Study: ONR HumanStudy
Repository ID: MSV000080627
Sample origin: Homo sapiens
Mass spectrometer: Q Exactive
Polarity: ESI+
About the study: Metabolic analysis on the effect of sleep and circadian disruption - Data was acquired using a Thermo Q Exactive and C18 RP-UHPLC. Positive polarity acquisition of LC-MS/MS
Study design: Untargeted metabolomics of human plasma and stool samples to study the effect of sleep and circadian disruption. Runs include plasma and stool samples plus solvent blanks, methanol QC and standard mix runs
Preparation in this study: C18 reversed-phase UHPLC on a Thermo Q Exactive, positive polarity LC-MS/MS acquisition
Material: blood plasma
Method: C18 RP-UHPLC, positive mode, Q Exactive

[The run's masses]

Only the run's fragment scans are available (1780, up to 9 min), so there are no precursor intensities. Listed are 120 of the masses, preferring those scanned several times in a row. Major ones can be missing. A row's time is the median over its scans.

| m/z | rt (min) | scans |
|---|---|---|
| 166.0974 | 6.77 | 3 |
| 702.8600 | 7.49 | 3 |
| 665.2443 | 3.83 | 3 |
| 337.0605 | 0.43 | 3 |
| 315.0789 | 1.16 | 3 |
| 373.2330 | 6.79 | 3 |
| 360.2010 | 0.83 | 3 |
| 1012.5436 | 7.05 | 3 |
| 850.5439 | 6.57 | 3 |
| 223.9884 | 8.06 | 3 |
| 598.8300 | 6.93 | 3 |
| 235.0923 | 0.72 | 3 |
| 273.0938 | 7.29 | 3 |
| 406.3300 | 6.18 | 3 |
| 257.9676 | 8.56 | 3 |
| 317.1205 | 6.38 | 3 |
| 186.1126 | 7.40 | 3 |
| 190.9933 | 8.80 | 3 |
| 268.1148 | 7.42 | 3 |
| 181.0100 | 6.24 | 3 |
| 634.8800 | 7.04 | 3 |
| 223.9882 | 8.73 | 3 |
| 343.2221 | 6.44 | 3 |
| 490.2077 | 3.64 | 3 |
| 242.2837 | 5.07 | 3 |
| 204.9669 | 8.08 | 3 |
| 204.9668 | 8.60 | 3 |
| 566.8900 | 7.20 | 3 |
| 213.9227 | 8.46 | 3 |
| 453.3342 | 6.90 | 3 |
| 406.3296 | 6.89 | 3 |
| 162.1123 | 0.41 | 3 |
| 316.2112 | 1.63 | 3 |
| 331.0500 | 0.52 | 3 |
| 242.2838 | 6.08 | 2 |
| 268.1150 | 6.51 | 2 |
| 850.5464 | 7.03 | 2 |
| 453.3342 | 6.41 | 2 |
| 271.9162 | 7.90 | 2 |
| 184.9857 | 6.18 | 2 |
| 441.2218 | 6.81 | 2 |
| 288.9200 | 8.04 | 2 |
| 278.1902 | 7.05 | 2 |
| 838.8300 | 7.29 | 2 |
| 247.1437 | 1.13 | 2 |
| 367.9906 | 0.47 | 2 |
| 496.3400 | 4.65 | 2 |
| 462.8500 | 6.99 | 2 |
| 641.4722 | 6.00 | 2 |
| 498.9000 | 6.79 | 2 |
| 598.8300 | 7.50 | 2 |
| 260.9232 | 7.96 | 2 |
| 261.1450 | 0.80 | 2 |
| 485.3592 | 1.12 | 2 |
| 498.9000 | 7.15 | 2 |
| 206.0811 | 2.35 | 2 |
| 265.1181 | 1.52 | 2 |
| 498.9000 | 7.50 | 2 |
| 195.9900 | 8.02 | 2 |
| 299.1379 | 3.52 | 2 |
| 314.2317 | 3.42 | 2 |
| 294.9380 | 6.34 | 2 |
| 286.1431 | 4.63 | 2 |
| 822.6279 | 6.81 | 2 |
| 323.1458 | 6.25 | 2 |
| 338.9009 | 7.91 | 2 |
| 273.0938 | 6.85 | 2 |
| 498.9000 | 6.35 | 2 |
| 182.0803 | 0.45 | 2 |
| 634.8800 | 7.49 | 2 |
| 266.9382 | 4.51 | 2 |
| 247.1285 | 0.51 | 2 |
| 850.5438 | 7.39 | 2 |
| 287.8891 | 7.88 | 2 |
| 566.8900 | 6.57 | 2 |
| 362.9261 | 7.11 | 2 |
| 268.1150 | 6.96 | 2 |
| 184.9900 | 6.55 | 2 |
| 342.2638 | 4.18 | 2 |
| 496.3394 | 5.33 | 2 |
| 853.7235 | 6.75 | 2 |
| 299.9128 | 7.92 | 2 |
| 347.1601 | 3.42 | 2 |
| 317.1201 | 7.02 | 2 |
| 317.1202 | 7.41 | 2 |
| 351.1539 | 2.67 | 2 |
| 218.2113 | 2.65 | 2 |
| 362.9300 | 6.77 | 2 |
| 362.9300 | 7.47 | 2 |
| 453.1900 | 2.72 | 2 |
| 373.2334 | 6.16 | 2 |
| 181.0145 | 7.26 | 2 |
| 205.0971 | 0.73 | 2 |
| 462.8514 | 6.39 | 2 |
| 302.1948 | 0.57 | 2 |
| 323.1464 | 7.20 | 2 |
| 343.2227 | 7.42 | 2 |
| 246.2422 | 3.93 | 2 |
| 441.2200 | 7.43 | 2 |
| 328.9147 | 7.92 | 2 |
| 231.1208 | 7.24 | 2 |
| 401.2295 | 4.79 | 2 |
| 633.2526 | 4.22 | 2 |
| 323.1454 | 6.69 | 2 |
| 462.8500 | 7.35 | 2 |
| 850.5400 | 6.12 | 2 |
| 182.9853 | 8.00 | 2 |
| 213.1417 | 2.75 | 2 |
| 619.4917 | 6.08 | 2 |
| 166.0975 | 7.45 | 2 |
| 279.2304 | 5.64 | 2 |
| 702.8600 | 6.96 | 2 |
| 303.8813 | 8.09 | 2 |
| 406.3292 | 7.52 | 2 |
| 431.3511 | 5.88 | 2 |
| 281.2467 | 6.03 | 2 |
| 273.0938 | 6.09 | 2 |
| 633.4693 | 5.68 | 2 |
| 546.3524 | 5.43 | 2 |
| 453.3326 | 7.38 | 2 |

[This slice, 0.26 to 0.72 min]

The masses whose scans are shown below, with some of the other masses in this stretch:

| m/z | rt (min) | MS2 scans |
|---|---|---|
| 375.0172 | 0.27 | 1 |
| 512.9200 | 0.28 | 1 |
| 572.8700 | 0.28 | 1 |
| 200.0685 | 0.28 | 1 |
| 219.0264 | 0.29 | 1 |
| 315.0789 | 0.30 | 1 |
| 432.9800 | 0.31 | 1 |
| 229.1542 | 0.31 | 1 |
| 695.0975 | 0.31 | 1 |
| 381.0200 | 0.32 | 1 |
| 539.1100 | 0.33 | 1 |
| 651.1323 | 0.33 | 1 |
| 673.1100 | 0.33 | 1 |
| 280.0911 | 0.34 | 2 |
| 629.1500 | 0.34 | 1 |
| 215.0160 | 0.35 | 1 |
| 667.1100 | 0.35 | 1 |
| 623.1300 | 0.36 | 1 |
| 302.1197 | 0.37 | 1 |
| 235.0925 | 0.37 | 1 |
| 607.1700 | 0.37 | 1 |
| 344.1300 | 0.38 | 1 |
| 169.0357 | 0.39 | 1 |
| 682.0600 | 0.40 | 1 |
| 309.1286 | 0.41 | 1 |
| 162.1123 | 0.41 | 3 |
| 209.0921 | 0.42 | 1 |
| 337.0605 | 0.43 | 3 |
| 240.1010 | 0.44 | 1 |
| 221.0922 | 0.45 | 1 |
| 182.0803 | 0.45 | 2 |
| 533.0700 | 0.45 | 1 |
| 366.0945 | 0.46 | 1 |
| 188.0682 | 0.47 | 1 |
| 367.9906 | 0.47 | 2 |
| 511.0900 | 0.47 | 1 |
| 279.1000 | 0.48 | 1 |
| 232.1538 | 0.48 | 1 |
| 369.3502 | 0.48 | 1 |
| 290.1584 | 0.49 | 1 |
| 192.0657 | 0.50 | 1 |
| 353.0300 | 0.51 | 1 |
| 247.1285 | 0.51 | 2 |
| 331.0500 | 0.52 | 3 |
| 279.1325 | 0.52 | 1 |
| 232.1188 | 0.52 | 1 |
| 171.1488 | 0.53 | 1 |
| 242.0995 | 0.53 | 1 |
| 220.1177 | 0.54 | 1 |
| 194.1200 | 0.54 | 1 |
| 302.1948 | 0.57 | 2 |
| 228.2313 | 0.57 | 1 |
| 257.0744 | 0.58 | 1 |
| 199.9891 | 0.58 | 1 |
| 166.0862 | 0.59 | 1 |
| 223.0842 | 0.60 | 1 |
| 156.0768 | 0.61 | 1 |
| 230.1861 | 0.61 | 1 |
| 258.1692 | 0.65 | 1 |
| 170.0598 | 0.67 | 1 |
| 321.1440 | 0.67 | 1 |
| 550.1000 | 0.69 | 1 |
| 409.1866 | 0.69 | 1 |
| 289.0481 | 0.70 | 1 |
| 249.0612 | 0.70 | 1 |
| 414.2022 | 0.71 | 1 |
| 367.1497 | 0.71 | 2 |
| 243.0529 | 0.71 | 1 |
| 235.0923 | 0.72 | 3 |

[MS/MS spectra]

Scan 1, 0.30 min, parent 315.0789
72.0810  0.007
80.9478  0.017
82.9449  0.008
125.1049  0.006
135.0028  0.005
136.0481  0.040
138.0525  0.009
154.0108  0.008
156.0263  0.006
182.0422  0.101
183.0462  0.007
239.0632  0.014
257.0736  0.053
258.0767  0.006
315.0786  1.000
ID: Tentative: EDTA (C10H16N2O8, [M+Na]+), O=C(O)CN(CCN(CC(=O)O)CC(=O)O)CC(=O)O, or a close isomer. Class: Organic acids and derivatives > Carboxylic acids and derivatives.
Fragment ions: 315.0786 C10H16N2NaO8+ (precursor) | 257.0736 C8H14N2NaO6+ | 239.0632 C8H12N2NaO5+ | 182.0422 C6H9NNaO4+ | 156.0263 C4H7NNaO4+ | 154.0108 C4H5NNaO4+ | 72.0810 C4H10N+

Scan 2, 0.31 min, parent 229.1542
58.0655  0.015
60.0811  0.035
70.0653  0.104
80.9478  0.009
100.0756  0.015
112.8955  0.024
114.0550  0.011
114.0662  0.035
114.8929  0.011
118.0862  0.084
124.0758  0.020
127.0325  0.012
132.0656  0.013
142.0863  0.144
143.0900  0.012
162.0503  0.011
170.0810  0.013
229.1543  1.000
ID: The ion is C11H21N2O3+. (p = 0.99). Likely class: Carboxylic acids and derivatives.
Fragment ions: 229.1543 C11H21N2O3+ (precursor) | 170.0810 C8H12NO3+ | 142.0863 C7H12NO2+ | 132.0656 C5H10NO3+ | 124.0758 C7H10NO+ | 118.0862 C5H12NO2+ | 114.0550 C5H8NO2+ | 100.0756 C5H10NO+ | 70.0653 C4H8N+ | 60.0811 C3H10N+ | 58.0655 C3H8N+
Ranked candidates: Tmap, CC(C(=O)N1CCCC1C(=O)[O-])[N+](C)(C)C as [M]+ (0.24) | C[N+](C)(C)CC(=O)N1CCCCC1C(=O)O as [M]+ (in silico) (0.04) | C[N+](C)(C)CCC(=O)N1CCCC1C(=O)O as [M]+ (in silico) (0.03) | none of these (0.69)

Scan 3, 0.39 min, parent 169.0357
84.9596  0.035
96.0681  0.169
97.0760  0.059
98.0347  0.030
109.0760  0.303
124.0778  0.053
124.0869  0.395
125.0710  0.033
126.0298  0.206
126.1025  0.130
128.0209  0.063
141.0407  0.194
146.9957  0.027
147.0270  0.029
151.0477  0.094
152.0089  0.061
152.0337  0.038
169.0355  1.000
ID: The ion is C5H5N4O3+.

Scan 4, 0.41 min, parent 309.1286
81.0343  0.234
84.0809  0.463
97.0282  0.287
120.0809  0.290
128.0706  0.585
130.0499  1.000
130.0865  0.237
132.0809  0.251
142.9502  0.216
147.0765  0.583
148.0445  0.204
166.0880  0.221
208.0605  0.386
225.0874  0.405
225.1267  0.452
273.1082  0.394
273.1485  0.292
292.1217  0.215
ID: C11H21N2O8+; most likely C11H20N2O8 as [M+H]+. No structure assigned. A better scan would help confirm this. (p = 0.91).
Fragment ions: 273.1082 C11H17N2O6+ | 225.0874 C10H13N2O4+ | 208.0605 C10H10NO4+ | 147.0765 C5H11N2O3+ | 132.0809 C9H10N+ | 130.0865 C6H12NO2+ | 130.0499 C5H8NO3+ | 128.0706 C6H10NO2+ | 120.0809 C8H10N+ | 97.0282 C5H5O2+ | 84.0809 C5H10N+ | 81.0343 C5H5O+
Ranked candidates for C11H20N2O8 [M+H]+: NC(=O)CCC(NCC(=O)C(O)C(O)C(O)CO)C(=O)O (0.43) | none of these (0.57)

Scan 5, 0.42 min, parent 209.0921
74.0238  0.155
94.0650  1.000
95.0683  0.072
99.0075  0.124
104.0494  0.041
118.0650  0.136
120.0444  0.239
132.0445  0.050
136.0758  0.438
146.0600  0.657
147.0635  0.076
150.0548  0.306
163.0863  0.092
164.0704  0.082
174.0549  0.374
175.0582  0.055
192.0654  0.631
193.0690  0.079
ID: C10H12N2O3, seen as [M+H]+. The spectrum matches Kynurenine, Nc1ccccc1C(=O)CC(N)C(=O)O (MSI level 2). Class: Organic oxygen compounds > Organooxygen compounds.
Fragment ions: 192.0654 C10H10NO3+ | 174.0549 C10H8NO2+ | 164.0704 C9H10NO2+ | 163.0863 C9H11N2O+ | 150.0548 C8H8NO2+ | 146.0600 C9H8NO+ | 136.0758 C8H10NO+ (piece *CC(=O)c1ccccc1N) | 132.0445 C8H6NO+ | 120.0444 C7H6NO+ (piece *C(=O)c1ccccc1N) | 118.0650 C8H8N+ | 104.0494 C7H6N+ | 99.0075 C4H3O3+ | 94.0650 C6H8N+ (piece *c1ccccc1N) | 74.0238 C2H4NO2+

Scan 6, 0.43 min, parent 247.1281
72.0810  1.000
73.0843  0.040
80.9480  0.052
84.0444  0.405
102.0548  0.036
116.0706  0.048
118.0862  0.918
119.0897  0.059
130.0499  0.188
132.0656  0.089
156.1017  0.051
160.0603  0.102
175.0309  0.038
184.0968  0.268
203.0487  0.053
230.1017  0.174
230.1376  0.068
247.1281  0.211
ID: Tentatively gamma-glutamylvaline, CC(C)C(NC(=O)CCC(N)C(=O)O)C(=O)O (C10H18N2O5, [M+H]+). (p = 0.69). Likely class: Carboxylic acids and derivatives.
Fragment ions: 247.1281 C10H19N2O5+ (precursor) | 230.1017 C10H16NO5+ | 184.0968 C9H14NO3+ | 160.0603 C6H10NO4+ | 156.1017 C8H14NO2+ | 132.0656 C5H10NO3+ | 130.0499 C5H8NO3+ | 118.0862 C5H12NO2+ | 116.0706 C5H10NO2+ | 84.0444 C4H6NO+ | 72.0810 C4H10N+
Ranked candidates for C10H18N2O5 [M+H]+: gamma-glutamylvaline, CC(C)C(NC(=O)CCC(N)C(=O)O)C(=O)O (0.69) | 2-amino-5-[[(1S)-1-carboxybutyl]amino]-5-oxopentanoic acid, CCCC(NC(=O)CCC(N)C(=O)O)C(=O)O (0.04) | none of these (0.27)

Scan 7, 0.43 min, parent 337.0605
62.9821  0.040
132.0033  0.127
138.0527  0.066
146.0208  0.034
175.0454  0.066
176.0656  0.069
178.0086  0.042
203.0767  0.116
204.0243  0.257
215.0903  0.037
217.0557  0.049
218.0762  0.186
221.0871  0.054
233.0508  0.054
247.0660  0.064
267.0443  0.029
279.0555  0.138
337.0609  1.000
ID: Ranked ion formulas (unconfirmed): C13H13N4O5S+, score 0.10.

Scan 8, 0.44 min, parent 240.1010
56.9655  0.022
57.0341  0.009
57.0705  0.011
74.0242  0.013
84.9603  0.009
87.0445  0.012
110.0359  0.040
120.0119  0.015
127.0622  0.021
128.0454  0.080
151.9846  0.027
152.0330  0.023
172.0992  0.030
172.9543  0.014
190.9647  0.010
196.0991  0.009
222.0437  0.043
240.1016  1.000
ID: Small ions: 87.0445 C4H7O2+, 74.0242 C2H4NO2+, 57.0705 C4H9+, 57.0341 C3H5O+.

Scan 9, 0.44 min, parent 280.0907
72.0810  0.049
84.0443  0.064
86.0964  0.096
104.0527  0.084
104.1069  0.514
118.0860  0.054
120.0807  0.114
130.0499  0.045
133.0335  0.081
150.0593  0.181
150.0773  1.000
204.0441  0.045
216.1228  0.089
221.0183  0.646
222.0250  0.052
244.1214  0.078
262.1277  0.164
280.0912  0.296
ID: The ion is C8H20NNaO6P+.

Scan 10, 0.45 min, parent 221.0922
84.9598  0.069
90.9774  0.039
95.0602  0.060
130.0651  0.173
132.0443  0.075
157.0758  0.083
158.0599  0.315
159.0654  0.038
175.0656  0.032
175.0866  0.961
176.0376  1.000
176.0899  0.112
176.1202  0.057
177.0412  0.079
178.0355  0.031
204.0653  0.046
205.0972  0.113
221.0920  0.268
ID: The ion is C11H13N2O3+. (p = 0.96).
Fragment ions: 221.0920 C11H13N2O3+ (precursor) | 204.0653 C11H10NO3+ | 175.0866 C10H11N2O+ | 158.0599 C10H8NO+ | 157.0758 C10H9N2+ | 132.0443 C8H6NO+ | 130.0651 C9H8N+ | 95.0602 C5H7N2+

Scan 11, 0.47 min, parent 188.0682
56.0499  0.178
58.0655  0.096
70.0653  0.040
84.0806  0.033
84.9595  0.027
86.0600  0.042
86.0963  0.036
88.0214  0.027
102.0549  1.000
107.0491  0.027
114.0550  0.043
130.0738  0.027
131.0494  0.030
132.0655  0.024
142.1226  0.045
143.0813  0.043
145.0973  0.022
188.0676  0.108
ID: Best ion formula, uncertain: C9H11NNaO2+. This spectrum alone may not be enough to confirm it. (p = 0.70).
Fragment ions: 188.0676 C9H11NNaO2+ (precursor) | 114.0550 C5H8NO2+ | 102.0549 C4H8NO2+ | 86.0600 C4H8NO+ | 58.0655 C3H8N+ | 56.0499 C3H6N+
Ranked candidates for C9H11NO2 [M+Na]+: Phenylalanine, NC(Cc1ccccc1)C(=O)O (0.29) | 3-amino-3-phenylpropionic acid, NC(CC(=O)O)c1ccccc1 (0.10) | none of these (0.61)

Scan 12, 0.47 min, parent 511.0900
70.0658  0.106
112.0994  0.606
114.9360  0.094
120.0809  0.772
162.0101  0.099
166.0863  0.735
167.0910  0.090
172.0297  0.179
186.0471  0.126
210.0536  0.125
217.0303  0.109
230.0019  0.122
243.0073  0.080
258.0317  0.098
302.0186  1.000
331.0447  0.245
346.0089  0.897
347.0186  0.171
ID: Small ions: 120.0809 C8H10N+, 70.0658 C4H8N+. Possible markers: 120.0809 (phenylalanine immonium).

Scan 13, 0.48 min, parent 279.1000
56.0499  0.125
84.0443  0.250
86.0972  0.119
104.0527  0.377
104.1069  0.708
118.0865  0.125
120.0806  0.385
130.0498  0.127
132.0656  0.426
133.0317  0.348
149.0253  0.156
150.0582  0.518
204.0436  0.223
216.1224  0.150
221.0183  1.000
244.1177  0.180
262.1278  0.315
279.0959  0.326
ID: The ion is C10H19N2O5S+. (p = 1.00). Likely class: Carboxylic acids and derivatives.
Fragment ions: 216.1224 C10H18NO4+ | 150.0582 C5H12NO2S+ | 133.0317 C5H9O2S+ | 132.0656 C5H10NO3+ | 130.0498 C5H8NO3+ | 120.0806 C8H10N+ | 118.0865 C5H12NO2+ | 104.1069 C5H14NO+ | 104.0527 C4H10NS+ | 86.0972 C5H12N+ | 84.0443 C4H6NO+ | 56.0499 C3H6N+

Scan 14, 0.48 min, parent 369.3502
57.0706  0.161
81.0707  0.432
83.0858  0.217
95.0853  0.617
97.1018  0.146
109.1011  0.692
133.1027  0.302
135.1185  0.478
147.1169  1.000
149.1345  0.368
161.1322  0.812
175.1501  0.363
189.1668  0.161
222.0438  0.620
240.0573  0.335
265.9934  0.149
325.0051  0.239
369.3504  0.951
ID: The ion is C27H45+. (p = 0.98). Likely class: Steroids and steroid derivatives. A better scan would help confirm this.
Fragment ions: 369.3504 C27H45+ (precursor) | 161.1322 C12H17+ | 147.1169 C11H15+ | 109.1011 C8H13+ | 97.1018 C7H13+ | 95.0853 C7H11+ | 83.0858 C6H11+ | 81.0707 C6H9+ | 57.0706 C4H9+
Ranked candidates: Cholestan-3-One, CC(C)CCCC(C)C1CCC2C3CCC4CC(=O)CCC4(C)C3CCC12C as [M+H-H2O]+ (0.16) | 5-beta-cholestan-3-beta,6-beta-diol, CC(C)CCCC(C)C1CCC2C3CC(O)C4CC(O)CCC4(C)C3CCC12C as [M+H-2H2O]+ (0.06) | 5beta-cholestane-3alpha,7alpha-diol, CC(C)CCCC(C)C1CCC2C3C(O)CC4CC(O)CCC4(C)C3CCC12C as [M+H-2H2O]+ (0.06) | 5alpha-Hydroxycholesterol, CC(C)CCCC(C)C1CCC2C3CCC4(O)CC(O)CCC4(C)C3CCC12C as [M+H-2H2O]+ (0.05) | CC(C)CCCC(C)C1CCC2C3CCC4CC(O)CC(O)C4(C)C3CCC12C as [M+H-2H2O]+ (0.05) | none of these (0.62)

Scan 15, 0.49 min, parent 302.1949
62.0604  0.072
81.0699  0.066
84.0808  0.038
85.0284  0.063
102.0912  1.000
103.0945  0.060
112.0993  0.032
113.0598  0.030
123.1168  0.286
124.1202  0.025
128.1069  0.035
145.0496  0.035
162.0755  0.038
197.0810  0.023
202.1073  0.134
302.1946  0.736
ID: Tentatively CC1(C)CC(OC(=O)CCC(=O)O)CC(C)(C)N1CCO or a related isomer (C15H27NO5, [M+H]+). (p = 0.51).
Fragment ions: 302.1946 C15H28NO5+ (precursor) | 202.1073 C9H16NO4+ | 123.1168 C9H15+ | 102.0912 C5H12NO+ | 85.0284 C4H5O2+ | 81.0699 C6H9+ | 62.0604 C2H8NO+

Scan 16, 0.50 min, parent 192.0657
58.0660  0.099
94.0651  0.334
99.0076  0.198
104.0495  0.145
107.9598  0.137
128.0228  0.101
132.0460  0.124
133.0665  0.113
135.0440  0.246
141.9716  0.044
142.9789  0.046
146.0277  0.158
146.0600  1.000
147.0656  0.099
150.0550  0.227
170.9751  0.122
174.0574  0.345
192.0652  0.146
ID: Appears at about the same time as scan 5, and together they fit one molecule, C10H12N2O3, as [M+H]+ there and [M+H-NH3]+ here. So this ion is probably C10H10NO3+.
Fragment ions: 192.0652 C10H10NO3+ (precursor) | 150.0550 C8H8NO2+ | 146.0600 C9H8NO+ | 135.0440 C8H7O2+ | 104.0495 C7H6N+ | 99.0076 C4H3O3+ | 94.0651 C6H8N+

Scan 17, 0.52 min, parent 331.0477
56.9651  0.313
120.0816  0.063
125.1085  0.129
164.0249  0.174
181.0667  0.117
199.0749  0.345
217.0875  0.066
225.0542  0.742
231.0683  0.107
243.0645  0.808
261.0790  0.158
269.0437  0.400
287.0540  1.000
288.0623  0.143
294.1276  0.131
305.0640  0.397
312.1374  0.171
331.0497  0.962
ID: Likely calcium adduct ion: CaC15H15O6+. A better scan would help confirm this. (p = 0.73)

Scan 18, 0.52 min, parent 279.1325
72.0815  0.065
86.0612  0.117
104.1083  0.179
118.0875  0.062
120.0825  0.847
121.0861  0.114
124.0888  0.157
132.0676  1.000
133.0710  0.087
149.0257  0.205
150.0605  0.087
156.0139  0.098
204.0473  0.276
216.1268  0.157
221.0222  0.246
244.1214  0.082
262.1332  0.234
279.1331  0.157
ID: [M+H]+ of C14H18N2O4; probably NC(Cc1ccccc1)C(=O)N1CC(O)CC1C(=O)O or a near isomer.

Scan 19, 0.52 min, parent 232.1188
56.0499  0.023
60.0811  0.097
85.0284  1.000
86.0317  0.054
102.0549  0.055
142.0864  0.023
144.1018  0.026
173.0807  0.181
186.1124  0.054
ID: Best ion formula, uncertain: C10H18NO5+. (p = 0.77).
Fragment ions: 186.1124 C9H16NO3+ | 173.0807 C8H13O4+ | 102.0549 C4H8NO2+ | 85.0284 C4H5O2+ | 60.0811 C3H10N+

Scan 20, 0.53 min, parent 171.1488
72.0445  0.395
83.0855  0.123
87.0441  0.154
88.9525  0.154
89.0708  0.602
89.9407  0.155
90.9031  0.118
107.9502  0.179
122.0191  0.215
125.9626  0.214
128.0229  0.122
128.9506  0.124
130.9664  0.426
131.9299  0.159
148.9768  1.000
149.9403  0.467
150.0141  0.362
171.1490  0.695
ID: Best ion formula, uncertain: C9H19N2O+. Much of the strong signal is not assigned to this ion.

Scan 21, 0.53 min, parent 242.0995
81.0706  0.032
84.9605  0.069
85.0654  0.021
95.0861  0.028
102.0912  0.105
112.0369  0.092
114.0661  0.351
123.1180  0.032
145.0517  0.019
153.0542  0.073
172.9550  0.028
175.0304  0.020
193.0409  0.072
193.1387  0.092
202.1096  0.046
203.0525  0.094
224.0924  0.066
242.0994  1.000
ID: The ion is C9H17NNaO5+.

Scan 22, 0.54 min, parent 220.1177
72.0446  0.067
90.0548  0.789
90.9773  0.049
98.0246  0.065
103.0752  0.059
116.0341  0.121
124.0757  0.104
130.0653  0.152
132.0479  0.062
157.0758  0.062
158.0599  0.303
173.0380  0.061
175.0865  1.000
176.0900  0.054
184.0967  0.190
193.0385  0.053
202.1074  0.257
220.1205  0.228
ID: [M+H]+ of C9H17NO5: pantothenic acid, CC(C)(CO)C(O)C(=O)NCCC(=O)O. (p = 0.93).
Fragment ions: 202.1074 C9H16NO4+ | 184.0967 C9H14NO3+ | 130.0653 C9H8N+ | 124.0757 C7H10NO+ | 116.0341 C4H6NO3+ (piece *C(=O)NCCC(=O)O) | 103.0752 C5H11O2+ (piece *C(O)C(C)(C)CO) | 98.0246 C4H4NO2+ | 90.0548 C3H8NO2+ | 72.0446 C3H6NO+
Ranked candidates for C9H17NO5 [M+H]+: pantothenic acid, CC(C)(CO)C(O)C(=O)NCCC(=O)O (0.93) | none of these (0.07)

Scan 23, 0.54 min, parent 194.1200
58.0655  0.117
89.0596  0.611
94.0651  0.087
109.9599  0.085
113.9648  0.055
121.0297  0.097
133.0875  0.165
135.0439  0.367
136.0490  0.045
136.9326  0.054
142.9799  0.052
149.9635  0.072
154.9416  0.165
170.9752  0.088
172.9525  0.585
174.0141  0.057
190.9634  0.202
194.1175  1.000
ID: C11H16NO2+; most likely C11H15NO2 as [M+H]+. No structure assigned. (p = 0.86).
Fragment ions: 194.1175 C11H16NO2+ (precursor) | 135.0439 C8H7O2+ | 94.0651 C6H8N+ | 58.0655 C3H8N+

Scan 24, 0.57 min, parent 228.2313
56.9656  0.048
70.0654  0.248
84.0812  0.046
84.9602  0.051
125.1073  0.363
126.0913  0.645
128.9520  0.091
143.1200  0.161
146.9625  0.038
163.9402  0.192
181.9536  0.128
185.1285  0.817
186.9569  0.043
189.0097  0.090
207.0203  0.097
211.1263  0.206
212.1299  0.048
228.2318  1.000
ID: Best ion formula, uncertain: C14H30NO+. A better scan would help confirm this. Much of the strong signal is not assigned to this ion.

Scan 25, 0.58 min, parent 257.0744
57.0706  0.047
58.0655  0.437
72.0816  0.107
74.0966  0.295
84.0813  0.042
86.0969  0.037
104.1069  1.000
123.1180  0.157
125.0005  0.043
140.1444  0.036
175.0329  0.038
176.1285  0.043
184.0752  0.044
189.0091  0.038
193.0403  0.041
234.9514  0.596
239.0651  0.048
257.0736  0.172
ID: Tentatively Ethylenediaminetriacetic acid, O=C(O)CNCCN(CC(=O)O)CC(=O)O (C8H14N2O6, [M+Na]+). (p = 0.58). Likely class: Carboxylic acids and derivatives. This ion alone may not settle the call.
Fragment ions: 257.0736 C8H14N2NaO6+ (precursor) | 239.0651 C8H12N2NaO5+ | 104.1069 C5H14NO+ | 84.0813 C5H10N+ | 74.0966 C4H12N+ | 72.0816 C4H10N+ | 58.0655 C3H8N+ | 57.0706 C4H9+

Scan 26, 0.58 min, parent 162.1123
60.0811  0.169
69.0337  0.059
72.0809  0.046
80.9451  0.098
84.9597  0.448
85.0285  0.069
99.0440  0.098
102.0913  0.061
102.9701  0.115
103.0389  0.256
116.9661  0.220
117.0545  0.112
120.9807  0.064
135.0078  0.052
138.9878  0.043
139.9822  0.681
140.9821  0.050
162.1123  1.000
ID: The ion is C7H16NO3+.

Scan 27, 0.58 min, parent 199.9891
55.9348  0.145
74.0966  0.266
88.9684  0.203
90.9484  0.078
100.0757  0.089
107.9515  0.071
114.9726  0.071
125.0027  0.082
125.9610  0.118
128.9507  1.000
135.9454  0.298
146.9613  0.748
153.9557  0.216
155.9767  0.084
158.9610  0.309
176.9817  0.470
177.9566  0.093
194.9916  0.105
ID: Reads as inorganic or metal-containing ion. (p = 0.80)

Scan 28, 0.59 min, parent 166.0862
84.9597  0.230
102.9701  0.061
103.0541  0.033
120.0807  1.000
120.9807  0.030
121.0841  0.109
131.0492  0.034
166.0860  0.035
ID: Likely Phenylalanine, NC(Cc1ccccc1)C(=O)O (C9H11NO2, [M+H]+). (p = 0.83).
Fragment ions: 166.0860 C9H12NO2+ (precursor) | 120.0807 C8H10N+ phenylalanine immonium
Ranked candidates for C9H11NO2 [M+H]+: Phenylalanine, NC(Cc1ccccc1)C(=O)O (0.83) | none of these (0.17)

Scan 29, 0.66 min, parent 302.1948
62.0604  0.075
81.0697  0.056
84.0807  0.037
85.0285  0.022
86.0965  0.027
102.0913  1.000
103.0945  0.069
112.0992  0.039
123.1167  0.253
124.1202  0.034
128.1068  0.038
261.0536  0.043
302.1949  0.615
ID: Tentatively CC1(C)CC(OC(=O)CCC(=O)O)CC(C)(C)N1CCO (C15H27NO5, [M+H]+). (p = 0.65).
Fragment ions: 302.1949 C15H28NO5+ (precursor) | 123.1167 C9H15+ | 102.0913 C5H12NO+ | 81.0697 C6H9+ | 62.0604 C2H8NO+
Ranked candidates for C15H27NO5 [M+H]+: CC1(C)CC(OC(=O)CCC(=O)O)CC(C)(C)N1CCO (0.65) | CC1(C)CC(O)CC(C)(C)N1CCOC(=O)CCC(=O)O (0.05) | CCON1C(C)(C)CC(OC(=O)CCC(=O)O)CC1(C)C (0.04) | CC(O)N1C(C)(C)CC(OC(=O)CCC(=O)O)CC1(C)C (0.03) | none of these (0.23)

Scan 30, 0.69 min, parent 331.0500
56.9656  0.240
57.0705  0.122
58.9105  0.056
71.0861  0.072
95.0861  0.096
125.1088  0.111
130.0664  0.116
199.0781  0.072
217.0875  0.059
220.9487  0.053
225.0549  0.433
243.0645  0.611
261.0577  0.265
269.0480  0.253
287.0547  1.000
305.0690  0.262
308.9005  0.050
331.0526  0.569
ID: Likely calcium adduct ion: CaC15H15O6+. A better scan would help confirm this. (p = 0.56)

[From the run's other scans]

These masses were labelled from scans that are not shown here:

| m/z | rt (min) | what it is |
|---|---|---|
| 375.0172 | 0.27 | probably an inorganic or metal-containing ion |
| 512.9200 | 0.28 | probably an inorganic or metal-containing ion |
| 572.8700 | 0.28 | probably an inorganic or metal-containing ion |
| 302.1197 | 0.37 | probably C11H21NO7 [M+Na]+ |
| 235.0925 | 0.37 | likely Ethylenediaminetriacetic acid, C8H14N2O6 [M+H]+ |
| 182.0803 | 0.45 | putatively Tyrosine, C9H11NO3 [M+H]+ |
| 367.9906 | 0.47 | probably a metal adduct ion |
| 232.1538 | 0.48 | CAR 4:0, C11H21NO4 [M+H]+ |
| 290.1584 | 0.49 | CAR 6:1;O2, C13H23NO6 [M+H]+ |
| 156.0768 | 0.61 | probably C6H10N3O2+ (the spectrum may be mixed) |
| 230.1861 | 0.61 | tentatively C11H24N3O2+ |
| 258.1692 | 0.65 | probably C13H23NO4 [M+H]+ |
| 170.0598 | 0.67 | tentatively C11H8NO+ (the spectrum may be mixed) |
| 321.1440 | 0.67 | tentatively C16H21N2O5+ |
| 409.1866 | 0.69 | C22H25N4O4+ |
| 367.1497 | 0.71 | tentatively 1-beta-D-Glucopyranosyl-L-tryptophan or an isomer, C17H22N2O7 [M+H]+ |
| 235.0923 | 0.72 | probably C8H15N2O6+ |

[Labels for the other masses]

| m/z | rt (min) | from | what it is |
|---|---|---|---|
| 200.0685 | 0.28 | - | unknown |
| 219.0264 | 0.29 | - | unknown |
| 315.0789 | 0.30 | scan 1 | tentatively EDTA or an isomer, C10H16N2O8 [M+Na]+, usually a lab contaminant |
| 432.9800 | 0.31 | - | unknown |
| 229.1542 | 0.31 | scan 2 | C11H21N2O3+ |
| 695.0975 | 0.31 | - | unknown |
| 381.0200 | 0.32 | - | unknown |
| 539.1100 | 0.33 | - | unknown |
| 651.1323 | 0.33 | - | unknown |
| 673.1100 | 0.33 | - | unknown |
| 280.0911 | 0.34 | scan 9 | probably C8H20NNaO6P+ |
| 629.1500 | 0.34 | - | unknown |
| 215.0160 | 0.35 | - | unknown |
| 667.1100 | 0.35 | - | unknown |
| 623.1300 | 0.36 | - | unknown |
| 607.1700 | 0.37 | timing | probably [2M+Na]+ of the molecule that gives 315.0789 (tentatively EDTA or an isomer), usually a lab contaminant |
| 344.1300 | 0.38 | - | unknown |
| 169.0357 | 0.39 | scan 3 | probably C5H5N4O3+ |
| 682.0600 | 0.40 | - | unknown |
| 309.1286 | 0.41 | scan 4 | probably C11H20N2O8 [M+H]+ |
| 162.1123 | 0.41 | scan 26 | probably C7H16NO3+ |
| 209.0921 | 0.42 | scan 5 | putatively Kynurenine, C10H12N2O3 [M+H]+ |
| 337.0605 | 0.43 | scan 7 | unknown |
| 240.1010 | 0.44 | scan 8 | unknown |
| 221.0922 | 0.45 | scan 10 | C11H13N2O3+ |
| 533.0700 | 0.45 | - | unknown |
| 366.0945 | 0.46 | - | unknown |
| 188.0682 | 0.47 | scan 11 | tentatively C9H11NNaO2+ |
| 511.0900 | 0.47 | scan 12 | unknown |
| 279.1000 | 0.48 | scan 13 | C10H19N2O5S+ |
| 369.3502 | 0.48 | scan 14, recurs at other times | probably C27H45+ (perhaps background, or a peak's tail) |
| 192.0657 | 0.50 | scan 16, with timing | probably [M+H-NH3]+ of the molecule that gives 209.0921 (putatively Kynurenine) |
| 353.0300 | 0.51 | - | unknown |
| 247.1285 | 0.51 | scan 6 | tentatively gamma-glutamylvaline, C10H18N2O5 [M+H]+ |
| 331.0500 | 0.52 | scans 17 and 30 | probably a calcium adduct ion |
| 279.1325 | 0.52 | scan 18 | likely NC(Cc1ccccc1)C(=O)N1CC(O)CC1C(=O)O or an isomer, C14H18N2O4 [M+H]+ |
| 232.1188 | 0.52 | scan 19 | tentatively C10H18NO5+ |
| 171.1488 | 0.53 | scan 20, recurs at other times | tentatively C9H19N2O+ (the spectrum may be mixed) (perhaps background, or a peak's tail) |
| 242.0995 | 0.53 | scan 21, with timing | probably [M+Na]+ of the molecule that gives 220.1177 (pantothenic acid) |
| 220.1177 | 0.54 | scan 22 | pantothenic acid, C9H17NO5 [M+H]+ |
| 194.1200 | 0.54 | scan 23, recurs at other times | probably C11H15NO2 [M+H]+ (perhaps background, or a peak's tail) |
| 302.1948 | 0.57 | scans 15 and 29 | tentatively CC1(C)CC(OC(=O)CCC(=O)O)CC(C)(C)N1CCO or an isomer, C15H27NO5 [M+H]+, usually a lab contaminant |
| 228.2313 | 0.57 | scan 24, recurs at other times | tentatively C14H30NO+ (the spectrum may be mixed) (perhaps background, or a peak's tail) |
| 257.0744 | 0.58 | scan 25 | tentatively Ethylenediaminetriacetic acid, C8H14N2O6 [M+Na]+ |
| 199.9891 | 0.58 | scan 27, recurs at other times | probably an inorganic or metal-containing ion (perhaps background, or a peak's tail) |
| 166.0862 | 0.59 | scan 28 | likely Phenylalanine, C9H11NO2 [M+H]+ |
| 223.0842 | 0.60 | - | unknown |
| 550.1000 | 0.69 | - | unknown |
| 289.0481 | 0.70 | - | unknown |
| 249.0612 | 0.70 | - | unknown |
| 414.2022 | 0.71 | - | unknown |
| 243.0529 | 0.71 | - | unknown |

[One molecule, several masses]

- At 0.30 min, 2 masses probably come from one molecule, tentatively EDTA or an isomer (C10H16N2O8), usually a lab contaminant: 315.0789 [M+Na]+ and 607.1700 [2M+Na]+.
- At 0.42 min, 2 masses probably come from one molecule, putatively Kynurenine (C10H12N2O3): 209.0921 [M+H]+ and 192.0657 [M+H-NH3]+.
- At 0.54 min, 2 masses probably come from one molecule, pantothenic acid (C9H17NO5): 220.1177 [M+H]+ and 242.0995 [M+Na]+.